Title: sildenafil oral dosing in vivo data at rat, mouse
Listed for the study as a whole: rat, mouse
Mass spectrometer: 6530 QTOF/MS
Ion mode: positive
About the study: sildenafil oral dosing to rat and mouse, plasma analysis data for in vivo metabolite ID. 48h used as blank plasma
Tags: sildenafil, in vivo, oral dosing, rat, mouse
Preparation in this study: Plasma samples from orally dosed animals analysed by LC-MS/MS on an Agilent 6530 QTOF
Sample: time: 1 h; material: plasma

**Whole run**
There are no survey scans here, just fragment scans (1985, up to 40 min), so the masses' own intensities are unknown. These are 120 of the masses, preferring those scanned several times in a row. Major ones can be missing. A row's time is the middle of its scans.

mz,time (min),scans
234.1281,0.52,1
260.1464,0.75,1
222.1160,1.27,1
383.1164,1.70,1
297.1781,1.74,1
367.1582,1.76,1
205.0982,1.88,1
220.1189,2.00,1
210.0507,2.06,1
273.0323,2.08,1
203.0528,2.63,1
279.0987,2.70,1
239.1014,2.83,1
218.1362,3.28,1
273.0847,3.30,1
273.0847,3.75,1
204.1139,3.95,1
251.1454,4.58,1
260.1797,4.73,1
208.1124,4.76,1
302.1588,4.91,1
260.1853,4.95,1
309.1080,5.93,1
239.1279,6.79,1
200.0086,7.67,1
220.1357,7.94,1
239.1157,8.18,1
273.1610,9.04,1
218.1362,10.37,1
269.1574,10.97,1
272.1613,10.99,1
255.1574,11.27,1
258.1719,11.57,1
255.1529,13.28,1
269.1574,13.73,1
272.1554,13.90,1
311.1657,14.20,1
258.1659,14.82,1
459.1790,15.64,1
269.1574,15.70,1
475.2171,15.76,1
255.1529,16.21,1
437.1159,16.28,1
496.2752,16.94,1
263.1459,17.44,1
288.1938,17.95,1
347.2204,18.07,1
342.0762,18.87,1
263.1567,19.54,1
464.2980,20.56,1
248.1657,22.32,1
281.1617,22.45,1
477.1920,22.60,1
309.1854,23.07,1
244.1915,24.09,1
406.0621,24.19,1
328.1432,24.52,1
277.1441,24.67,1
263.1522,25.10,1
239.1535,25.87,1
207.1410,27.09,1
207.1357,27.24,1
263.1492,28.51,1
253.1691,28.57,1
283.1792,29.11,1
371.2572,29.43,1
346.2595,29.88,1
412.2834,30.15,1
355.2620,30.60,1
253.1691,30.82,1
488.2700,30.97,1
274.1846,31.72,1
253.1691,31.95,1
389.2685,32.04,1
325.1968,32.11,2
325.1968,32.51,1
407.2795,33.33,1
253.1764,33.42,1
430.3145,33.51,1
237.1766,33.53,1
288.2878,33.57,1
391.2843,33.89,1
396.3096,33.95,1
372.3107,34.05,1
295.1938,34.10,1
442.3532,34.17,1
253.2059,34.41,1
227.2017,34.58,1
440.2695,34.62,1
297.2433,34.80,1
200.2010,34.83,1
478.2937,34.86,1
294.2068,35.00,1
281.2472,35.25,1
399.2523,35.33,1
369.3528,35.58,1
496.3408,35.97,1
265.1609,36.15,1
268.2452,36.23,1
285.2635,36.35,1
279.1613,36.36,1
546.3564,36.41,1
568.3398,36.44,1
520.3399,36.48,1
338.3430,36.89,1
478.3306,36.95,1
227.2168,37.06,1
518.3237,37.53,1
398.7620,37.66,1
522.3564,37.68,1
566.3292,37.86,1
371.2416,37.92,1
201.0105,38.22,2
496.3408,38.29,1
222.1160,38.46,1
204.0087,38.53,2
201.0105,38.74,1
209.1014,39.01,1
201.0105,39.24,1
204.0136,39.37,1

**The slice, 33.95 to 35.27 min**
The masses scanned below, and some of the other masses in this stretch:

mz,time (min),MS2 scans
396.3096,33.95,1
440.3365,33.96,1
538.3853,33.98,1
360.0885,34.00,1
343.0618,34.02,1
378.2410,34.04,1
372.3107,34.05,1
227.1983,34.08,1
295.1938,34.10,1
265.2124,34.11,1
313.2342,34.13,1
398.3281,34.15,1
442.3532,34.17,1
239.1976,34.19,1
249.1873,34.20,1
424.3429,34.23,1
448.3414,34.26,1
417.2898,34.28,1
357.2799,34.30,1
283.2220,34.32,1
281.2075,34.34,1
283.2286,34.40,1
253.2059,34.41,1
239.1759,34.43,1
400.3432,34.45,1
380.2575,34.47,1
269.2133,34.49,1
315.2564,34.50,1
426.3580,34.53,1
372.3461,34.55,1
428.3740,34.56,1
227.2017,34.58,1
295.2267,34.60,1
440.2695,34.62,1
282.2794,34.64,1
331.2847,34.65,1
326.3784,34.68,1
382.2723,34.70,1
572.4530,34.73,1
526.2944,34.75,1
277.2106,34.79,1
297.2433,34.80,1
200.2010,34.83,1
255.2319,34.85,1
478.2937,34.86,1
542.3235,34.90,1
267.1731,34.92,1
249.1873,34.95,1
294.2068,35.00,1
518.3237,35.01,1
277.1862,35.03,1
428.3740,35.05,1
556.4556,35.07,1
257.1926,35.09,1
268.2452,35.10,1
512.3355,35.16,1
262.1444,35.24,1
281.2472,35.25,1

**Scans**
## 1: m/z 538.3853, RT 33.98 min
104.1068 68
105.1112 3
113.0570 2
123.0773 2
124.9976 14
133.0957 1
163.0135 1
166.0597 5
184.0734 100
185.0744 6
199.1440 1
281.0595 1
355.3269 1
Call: Likely formula C27H56NO7P ([M+H]+, ion C27H57NO7P+).
Peak formulas, by exact mass: 104.1068 C5H14NO+; 184.0734 C5H15NO4P+

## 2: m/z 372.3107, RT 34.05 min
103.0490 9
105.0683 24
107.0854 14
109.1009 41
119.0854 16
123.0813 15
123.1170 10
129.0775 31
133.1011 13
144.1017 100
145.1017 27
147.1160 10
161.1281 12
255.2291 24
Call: Ion formula probably C21H42NO4+. This scan alone may not settle the call.
Peak formulas, by exact mass: 107.0854 C8H11+; 109.1009 C8H13+; 119.0854 C9H11+; 123.1170 C9H15+; 133.1011 C10H13+; 145.1017 C11H13+; 147.1160 C11H15+

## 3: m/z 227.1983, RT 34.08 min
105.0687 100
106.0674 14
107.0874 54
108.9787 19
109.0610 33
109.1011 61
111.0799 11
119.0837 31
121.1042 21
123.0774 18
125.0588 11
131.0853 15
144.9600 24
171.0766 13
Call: No annotation.

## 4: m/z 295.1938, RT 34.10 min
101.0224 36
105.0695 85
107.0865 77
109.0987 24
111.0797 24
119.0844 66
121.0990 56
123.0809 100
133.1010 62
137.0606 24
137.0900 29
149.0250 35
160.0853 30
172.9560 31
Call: Low-mass fragments fit 133.1010 C10H13+, 105.0695 C8H9+.

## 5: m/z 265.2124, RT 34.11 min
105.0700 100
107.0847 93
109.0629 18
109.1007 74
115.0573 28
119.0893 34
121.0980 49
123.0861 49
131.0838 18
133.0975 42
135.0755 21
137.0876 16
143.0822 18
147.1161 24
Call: Low-mass fragments fit 133.0975 C5H13N2O2+.

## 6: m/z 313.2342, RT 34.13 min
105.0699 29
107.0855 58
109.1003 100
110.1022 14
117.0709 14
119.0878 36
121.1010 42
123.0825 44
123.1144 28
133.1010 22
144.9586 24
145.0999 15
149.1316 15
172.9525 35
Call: Low-mass fragments fit 107.0855 C8H11+, 105.0699 C8H9+.

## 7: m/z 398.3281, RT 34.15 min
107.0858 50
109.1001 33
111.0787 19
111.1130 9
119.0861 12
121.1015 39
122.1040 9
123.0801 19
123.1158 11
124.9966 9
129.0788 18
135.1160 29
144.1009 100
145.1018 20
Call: Low-mass fragments fit 121.1015 C9H13+, 107.0858 C8H11+.

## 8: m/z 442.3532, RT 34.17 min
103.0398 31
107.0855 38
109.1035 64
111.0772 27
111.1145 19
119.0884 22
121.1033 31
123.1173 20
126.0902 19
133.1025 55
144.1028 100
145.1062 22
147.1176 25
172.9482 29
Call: Ion formula probably C25H48NO5+. Much of the strong signal is not assigned to this ion.

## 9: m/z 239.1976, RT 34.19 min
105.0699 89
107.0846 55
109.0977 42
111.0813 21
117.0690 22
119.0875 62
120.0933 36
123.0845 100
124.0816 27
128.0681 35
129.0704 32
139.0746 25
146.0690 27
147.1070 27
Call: No confident match or formula.

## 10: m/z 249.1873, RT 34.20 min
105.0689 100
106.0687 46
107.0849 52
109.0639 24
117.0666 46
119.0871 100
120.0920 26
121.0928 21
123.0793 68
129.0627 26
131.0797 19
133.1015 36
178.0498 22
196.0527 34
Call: Unknown.

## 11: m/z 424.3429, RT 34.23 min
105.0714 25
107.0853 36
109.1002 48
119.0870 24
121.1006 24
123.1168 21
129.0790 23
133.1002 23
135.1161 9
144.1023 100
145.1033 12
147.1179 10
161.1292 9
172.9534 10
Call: Ion formula C25H46NO4+; adduct and structure open. This scan alone may not settle the call.
Peak formulas, by exact mass: 107.0853 C8H11+; 121.1006 C9H13+; 123.1168 C9H15+; 135.1161 C10H15+; 144.1023 C7H14NO2+; 147.1179 C11H15+

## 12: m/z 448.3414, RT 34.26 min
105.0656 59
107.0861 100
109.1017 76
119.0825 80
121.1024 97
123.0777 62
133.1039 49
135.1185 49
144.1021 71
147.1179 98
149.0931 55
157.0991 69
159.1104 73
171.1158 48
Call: Ion formula C27H46NO4+; adduct and structure open. This scan alone may not settle the call. Much of the strong signal is not assigned to this ion.

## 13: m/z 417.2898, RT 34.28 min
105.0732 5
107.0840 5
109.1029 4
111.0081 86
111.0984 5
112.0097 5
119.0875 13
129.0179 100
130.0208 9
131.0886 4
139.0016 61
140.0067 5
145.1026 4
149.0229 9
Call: Low-mass fragments fit 149.0229 C8H5O3+, 111.0081 C5H3O3+.

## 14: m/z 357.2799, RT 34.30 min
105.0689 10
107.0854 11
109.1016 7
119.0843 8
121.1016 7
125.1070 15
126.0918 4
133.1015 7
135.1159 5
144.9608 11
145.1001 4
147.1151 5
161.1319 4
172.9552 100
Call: Low-mass fragments fit 133.1015 C10H13+, 125.1070 C7H13N2+, 121.1016 C9H13+, 109.1016 C8H13+, 107.0854 C8H11+.

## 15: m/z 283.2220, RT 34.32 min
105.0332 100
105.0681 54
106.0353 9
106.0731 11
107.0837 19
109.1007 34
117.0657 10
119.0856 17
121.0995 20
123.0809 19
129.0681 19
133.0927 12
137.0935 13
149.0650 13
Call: No confident match or formula.

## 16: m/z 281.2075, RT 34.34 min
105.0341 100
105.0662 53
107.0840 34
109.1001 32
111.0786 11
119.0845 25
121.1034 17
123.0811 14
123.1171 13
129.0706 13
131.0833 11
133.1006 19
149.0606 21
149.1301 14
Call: Low-mass fragments fit 105.0662 C3H9N2O2+.

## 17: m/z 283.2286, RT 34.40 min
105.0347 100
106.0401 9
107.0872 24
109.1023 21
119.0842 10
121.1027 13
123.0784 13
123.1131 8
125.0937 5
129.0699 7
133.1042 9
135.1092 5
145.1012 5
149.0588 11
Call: Not annotated.

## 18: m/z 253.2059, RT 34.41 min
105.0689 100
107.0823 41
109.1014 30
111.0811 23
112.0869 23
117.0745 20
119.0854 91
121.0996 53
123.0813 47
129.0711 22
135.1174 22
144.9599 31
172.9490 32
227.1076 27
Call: Unknown.

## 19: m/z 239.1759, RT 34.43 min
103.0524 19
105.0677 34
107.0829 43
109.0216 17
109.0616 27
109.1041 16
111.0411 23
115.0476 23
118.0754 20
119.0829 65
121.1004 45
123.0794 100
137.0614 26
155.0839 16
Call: Ion formula probably C13H23N2O2+. Much of the strong signal is not assigned to this ion.

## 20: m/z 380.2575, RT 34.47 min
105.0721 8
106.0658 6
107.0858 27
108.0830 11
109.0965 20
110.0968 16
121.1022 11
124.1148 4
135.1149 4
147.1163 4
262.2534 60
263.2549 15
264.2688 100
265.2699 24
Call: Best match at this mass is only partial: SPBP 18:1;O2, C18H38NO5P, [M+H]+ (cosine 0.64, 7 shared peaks). Low-mass fragments fit 110.0968 C7H12N+, 107.0858 C8H11+.

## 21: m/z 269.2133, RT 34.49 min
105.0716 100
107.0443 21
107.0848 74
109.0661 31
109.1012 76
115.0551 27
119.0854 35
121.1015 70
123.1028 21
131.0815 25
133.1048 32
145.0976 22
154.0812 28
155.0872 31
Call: Low-mass fragments fit 121.1015 C9H13+.

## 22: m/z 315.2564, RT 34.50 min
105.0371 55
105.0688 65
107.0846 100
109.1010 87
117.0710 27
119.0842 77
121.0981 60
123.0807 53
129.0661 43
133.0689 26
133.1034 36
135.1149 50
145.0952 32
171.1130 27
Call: Low-mass fragments fit 109.1010 C8H13+.

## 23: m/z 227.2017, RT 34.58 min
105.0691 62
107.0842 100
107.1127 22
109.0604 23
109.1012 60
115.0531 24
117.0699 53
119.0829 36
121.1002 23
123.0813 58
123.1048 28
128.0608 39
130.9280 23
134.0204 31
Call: Low-mass fragments fit 109.1012 C8H13+.

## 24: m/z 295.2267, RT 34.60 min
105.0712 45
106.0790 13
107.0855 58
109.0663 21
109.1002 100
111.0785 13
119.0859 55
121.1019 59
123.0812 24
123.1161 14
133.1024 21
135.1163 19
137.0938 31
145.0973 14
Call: Ion formula C18H31O3+; adduct and structure open. This scan alone may not settle the call.

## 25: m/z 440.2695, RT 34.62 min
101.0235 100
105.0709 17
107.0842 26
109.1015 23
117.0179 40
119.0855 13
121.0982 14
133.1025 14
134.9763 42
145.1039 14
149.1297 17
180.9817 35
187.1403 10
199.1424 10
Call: [M+NH4]+ of C20H38O7S; best candidate, uncertain: Docusate, CCCCC(CC)COC(=O)CC(C(=O)OCC(CC)CCCC)S(=O)(=O)O.
Peak formulas, by exact mass: 101.0235 C4H5O3+; 105.0709 C8H9+; 109.1015 C8H13+; 117.0179 C4H5O4+; 119.0855 C9H11+; 145.1039 C8H17S+
Ranked candidates for C20H38O7S [M+NH4]+: Docusate, CCCCC(CC)COC(=O)CC(C(=O)OCC(CC)CCCC)S(=O)(=O)O 60%; something else 40%

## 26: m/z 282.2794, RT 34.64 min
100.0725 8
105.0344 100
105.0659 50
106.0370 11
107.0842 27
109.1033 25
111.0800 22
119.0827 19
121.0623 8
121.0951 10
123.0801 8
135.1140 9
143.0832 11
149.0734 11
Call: Ion formula probably C18H36NO+.

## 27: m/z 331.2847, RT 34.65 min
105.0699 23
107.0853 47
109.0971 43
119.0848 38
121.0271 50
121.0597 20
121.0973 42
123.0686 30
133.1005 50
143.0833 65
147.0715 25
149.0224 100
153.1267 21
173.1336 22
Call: Ion formula probably C19H39O4+. Much of the strong signal is not assigned to this ion.

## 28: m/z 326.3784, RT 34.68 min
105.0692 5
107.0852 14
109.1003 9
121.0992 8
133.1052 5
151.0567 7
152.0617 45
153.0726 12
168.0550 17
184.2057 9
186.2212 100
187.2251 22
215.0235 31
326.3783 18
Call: Ion formula probably C22H48N+.

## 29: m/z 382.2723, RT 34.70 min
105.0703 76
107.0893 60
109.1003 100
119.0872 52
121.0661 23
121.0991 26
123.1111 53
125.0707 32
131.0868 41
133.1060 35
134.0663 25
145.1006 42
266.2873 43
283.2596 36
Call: Low-mass fragments fit 125.0707 C6H9N2O+, 105.0703 C8H9+.

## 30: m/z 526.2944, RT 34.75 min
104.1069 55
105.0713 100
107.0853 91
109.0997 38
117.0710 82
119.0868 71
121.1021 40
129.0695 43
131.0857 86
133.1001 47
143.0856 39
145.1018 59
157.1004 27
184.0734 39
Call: Ion formula C27H45NO7P+; adduct and structure open. Class: Glycerophospholipids.
Peak formulas, by exact mass: 104.1069 C5H14NO+; 107.0853 C8H11+; 121.1021 C9H13+; 129.0695 C10H9+; 131.0857 C10H11+; 143.0856 C11H11+; 145.1018 C11H13+; 157.1004 C12H13+; 184.0734 C5H15NO4P+

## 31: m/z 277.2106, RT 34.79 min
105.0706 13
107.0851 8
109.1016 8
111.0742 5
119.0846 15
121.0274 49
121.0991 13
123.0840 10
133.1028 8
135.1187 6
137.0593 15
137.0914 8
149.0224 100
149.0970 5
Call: No confident match or formula.

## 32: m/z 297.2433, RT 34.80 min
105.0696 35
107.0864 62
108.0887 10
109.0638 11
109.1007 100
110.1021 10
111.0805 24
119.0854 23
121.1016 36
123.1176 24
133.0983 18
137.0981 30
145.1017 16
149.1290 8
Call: Likely formula C18H32O3 ([M+H]+, ion C18H33O3+).
Peak formulas, by exact mass: 105.0696 C8H9+; 107.0864 C8H11+; 109.1007 C8H13+; 111.0805 C7H11O+; 119.0854 C9H11+; 121.1016 C9H13+; 123.1176 C9H15+; 145.1017 C11H13+

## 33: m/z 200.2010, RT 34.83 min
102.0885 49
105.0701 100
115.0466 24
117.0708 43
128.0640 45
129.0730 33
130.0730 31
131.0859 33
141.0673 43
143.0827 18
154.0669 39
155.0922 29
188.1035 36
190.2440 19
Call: Ion formula probably C12H26NO+. This scan alone may not settle the call. Much of the strong signal is not assigned to this ion.

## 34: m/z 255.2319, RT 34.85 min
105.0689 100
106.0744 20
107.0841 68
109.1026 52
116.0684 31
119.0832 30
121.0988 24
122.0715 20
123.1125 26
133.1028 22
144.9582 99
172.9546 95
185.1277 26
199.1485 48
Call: Unknown.

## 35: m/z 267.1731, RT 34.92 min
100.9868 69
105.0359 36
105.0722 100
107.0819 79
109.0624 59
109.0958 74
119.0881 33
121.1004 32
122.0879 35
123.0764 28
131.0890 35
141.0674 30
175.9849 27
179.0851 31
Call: Low-mass fragments fit 107.0819 C3H11N2O2+.

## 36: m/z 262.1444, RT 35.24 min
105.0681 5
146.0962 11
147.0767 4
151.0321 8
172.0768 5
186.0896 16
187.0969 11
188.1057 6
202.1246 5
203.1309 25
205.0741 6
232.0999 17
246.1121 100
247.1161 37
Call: Likely formula C15H19NO3 ([M+H]+, ion C15H20NO3+). This scan alone may not settle the call.
Peak formulas, by exact mass: 146.0962 C10H12N+; 203.1309 C13H17NO+•; 246.1121 C14H16NO3+ (CH4 lost)

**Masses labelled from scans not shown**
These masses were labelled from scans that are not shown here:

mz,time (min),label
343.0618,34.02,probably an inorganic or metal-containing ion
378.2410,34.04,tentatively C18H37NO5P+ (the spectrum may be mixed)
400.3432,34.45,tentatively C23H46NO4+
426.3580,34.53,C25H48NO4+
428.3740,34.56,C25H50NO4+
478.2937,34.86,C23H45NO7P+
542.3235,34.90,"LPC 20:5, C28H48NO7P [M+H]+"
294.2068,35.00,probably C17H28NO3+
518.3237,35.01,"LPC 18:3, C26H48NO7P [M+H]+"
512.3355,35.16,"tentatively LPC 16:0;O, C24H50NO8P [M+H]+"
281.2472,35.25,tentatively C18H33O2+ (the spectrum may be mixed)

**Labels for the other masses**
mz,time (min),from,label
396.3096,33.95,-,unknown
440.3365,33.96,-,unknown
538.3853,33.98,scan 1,probably C27H56NO7P [M+H]+
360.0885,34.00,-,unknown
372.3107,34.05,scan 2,tentatively C21H42NO4+
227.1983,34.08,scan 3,unknown
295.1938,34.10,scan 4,unknown
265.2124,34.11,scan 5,unknown
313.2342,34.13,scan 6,unknown
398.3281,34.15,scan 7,unknown
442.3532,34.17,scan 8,tentatively C25H48NO5+ (the spectrum may be mixed)
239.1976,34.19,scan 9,unknown
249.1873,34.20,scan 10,unknown
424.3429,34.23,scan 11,probably C25H46NO4+
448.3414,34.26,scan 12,probably C27H46NO4+ (the spectrum may be mixed)
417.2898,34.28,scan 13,unknown
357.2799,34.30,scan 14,unknown
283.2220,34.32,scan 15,unknown
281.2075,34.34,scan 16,unknown
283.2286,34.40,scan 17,unknown
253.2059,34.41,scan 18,unknown
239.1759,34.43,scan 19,tentatively C13H23N2O2+ (the spectrum may be mixed)
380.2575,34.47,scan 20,unknown
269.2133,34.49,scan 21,unknown
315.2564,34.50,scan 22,unknown
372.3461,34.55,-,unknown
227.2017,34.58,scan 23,unknown
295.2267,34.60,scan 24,probably C18H31O3+
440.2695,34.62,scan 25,"tentatively Docusate, C20H38O7S [M+NH4]+, usually a lab contaminant"
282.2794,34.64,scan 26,tentatively C18H36NO+
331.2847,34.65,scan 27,tentatively C19H39O4+ (the spectrum may be mixed)
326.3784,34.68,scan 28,tentatively C22H48N+
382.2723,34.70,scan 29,unknown
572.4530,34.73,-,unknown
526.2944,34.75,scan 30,C27H45NO7P+
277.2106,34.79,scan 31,unknown
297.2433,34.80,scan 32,probably C18H32O3 [M+H]+
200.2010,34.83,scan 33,tentatively C12H26NO+ (the spectrum may be mixed)
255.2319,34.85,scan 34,unknown
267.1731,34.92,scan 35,unknown
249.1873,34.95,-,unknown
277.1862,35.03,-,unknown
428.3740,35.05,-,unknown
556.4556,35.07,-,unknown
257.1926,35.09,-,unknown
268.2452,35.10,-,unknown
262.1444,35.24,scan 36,probably C15H19NO3 [M+H]+